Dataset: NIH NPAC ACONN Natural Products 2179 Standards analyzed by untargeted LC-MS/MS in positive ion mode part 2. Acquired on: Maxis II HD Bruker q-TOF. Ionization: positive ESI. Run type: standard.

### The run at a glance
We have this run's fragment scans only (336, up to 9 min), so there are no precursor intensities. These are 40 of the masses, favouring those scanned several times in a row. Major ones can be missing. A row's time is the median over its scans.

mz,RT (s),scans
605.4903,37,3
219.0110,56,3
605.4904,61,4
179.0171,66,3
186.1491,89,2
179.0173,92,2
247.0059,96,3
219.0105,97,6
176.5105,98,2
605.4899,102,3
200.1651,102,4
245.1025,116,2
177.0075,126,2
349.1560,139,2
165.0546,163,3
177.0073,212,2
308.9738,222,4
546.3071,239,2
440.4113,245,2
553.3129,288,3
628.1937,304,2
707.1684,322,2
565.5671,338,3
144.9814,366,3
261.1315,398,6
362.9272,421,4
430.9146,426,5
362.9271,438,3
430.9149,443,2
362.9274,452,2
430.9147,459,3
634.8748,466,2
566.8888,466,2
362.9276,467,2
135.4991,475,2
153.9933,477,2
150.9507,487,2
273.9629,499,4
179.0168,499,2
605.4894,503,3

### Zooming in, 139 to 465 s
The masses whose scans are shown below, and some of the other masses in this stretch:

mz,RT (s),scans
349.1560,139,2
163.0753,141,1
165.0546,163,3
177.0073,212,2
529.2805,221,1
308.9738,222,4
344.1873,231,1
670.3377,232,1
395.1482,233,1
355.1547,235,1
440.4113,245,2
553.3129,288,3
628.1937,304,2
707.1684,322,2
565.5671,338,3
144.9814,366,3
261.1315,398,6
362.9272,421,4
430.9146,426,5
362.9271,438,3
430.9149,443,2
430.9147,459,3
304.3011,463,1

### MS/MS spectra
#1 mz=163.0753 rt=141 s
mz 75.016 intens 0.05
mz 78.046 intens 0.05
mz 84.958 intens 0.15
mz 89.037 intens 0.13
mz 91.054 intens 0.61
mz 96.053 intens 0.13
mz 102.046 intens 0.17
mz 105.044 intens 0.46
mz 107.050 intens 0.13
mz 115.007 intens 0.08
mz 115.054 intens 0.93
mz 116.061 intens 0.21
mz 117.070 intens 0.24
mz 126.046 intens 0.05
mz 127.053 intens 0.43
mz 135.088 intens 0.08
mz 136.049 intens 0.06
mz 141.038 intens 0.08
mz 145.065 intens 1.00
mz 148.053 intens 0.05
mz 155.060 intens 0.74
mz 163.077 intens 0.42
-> C10H11O2+; most likely C10H10O2 as [M+H]+. No structure assigned. Estimated probability 0.95.
Ranked candidates for C10H10O2 [M+H]+: p-hydroxyphenylbut-3-ene-2-one, CC(=O)C=Cc1ccc(O)cc1 0.15; not listed 0.85

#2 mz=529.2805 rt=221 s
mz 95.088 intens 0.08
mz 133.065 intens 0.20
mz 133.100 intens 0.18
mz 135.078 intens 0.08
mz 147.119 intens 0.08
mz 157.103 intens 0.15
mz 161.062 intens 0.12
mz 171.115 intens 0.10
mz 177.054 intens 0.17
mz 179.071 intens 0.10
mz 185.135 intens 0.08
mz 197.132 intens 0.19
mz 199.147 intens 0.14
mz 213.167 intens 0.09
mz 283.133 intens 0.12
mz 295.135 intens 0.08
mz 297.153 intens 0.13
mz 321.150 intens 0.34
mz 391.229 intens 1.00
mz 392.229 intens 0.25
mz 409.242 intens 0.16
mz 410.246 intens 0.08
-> Ion formula C30H41O8+; adduct and structure open. Estimated probability 0.98.
Ranked candidates for C30H40O8 [M+H]+: CC(=O)OC1CC(O)C2(C)C(CC(OC(C)=O)C3(C)C2CCC2(C)C(c4ccoc4)C(=O)C4OC423)C1(C)C 0.18; CC(=O)OC1CC(OC(C)=O)C2(C)C(CC(O)C3(C)C2CCC2(C)C(c4ccoc4)C(=O)C4OC423)C1(C)C 0.11; CC(=O)OC1CC(O)C(C)(C)C2CC(OC(C)=O)C3(C)C(CCC4(C)C(c5ccoc5)C(=O)C5OC543)C12C 0.05; not listed 0.66

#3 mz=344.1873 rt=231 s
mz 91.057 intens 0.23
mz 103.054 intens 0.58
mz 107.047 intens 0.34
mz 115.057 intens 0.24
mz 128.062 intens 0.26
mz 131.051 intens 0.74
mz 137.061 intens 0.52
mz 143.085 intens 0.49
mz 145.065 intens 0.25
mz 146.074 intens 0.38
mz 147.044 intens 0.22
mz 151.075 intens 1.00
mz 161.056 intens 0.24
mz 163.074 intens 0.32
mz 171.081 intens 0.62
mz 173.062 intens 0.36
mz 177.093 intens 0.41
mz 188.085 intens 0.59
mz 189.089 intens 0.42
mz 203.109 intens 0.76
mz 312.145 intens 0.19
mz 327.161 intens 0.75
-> CC=Cc1cc(OC)c2c(c1)C(C)C(c1ccc(O)c(OC)c1)O2; C20H22O4, [M+NH4]+. No standard was run. Estimated probability 1.00.
Ranked candidates for C20H22O4 [M+NH4]+: CC=Cc1cc(OC)c2c(c1)C(C)C(c1ccc(O)c(OC)c1)O2 1.00; not listed 0.00

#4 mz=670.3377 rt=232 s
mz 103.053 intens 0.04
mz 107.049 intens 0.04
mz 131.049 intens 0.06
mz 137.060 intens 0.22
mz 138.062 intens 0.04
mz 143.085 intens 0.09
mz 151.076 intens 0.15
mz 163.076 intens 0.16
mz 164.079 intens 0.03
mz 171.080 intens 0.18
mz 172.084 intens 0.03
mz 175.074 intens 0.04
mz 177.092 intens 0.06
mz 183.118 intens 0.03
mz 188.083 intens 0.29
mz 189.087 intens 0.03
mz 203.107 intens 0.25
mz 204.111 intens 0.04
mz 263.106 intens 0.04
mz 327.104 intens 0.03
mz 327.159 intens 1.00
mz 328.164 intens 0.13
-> CC=Cc1cc(OC)c2c(c1)C(C)C(c1ccc(O)c(OC)c1)O2; C20H22O4, [2M+NH4]+. No standard was run. Another ion of the same compound would help confirm this. Estimated probability 0.92.

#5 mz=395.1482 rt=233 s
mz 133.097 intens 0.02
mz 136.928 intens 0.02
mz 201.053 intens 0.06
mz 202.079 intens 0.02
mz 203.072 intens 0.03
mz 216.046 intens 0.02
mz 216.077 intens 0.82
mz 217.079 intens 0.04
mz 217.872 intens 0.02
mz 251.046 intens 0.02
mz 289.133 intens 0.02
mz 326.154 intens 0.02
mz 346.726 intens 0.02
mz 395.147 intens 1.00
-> C21H24NaO6+; most likely C21H24O6 as [M+Na]+. No structure assigned. Estimated probability 0.92.
Ranked candidates for C21H24O6 [M+Na]+: C=CCc1cc(OC)c(OC(C)C(O)c2ccc3c(c2)OCO3)c(OC)c1 0.44; not listed 0.56

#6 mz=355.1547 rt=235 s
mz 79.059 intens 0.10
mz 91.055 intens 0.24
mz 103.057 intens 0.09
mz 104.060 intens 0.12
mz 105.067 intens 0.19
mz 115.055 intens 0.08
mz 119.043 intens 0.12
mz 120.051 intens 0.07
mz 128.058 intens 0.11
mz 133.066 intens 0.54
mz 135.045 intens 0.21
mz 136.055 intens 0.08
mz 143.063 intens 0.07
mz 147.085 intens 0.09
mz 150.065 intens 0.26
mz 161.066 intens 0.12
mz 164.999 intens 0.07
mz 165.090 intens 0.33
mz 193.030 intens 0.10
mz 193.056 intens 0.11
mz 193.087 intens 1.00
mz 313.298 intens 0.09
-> Ion formula C21H23O5+; adduct and structure open. Estimated probability 0.95.
Ranked candidates for C21H24O6 [M+H-H2O]+: C=CCc1cc(OC)c(OC(C)C(O)c2ccc3c(c2)OCO3)c(OC)c1 0.21; not listed 0.79

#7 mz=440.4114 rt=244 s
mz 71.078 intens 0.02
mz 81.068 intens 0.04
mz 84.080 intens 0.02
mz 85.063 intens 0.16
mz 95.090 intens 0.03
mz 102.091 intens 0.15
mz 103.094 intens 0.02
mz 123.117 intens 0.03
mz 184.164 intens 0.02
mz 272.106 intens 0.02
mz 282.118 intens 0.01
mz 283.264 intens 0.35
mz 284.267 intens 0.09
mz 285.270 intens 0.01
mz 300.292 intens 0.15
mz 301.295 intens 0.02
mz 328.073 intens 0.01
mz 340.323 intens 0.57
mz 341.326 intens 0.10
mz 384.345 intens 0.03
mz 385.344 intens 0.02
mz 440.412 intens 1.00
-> C27H54NO3+; most likely C27H53NO3 as [M+H]+. No structure assigned. Estimated probability 0.93.
Ranked candidates for C27H53NO3 [M+H]+: CCCCCCCCCCCCCCCC(=O)OCCN1C(C)(C)CC(O)CC1(C)C (in silico) 0.20; not listed 0.80

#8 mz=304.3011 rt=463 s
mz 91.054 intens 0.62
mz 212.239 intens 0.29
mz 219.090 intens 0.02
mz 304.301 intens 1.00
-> Ion formula C21H38N+; adduct and structure open. Estimated probability 0.92.

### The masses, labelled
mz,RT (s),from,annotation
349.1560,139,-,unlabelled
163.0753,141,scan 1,probably C10H10O2 [M+H]+
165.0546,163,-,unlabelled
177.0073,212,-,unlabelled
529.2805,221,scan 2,C30H41O8+
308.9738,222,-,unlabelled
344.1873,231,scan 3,"CC=Cc1cc(OC)c2c(c1)C(C)C(c1ccc(O)c(OC)c1)O2, C20H22O4 [M+NH4]+"
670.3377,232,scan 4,"likely CC=Cc1cc(OC)c2c(c1)C(C)C(c1ccc(O)c(OC)c1)O2, C20H22O4 [2M+NH4]+"
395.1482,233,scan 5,probably C21H24O6 [M+Na]+
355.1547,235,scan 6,C21H23O5+
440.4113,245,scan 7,probably C27H53NO3 [M+H]+
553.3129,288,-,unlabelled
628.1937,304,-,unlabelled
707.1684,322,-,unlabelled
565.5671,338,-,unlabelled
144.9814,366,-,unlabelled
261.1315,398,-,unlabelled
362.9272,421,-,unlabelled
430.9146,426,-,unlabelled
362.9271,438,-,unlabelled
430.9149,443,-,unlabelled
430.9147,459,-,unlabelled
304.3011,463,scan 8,C21H38N+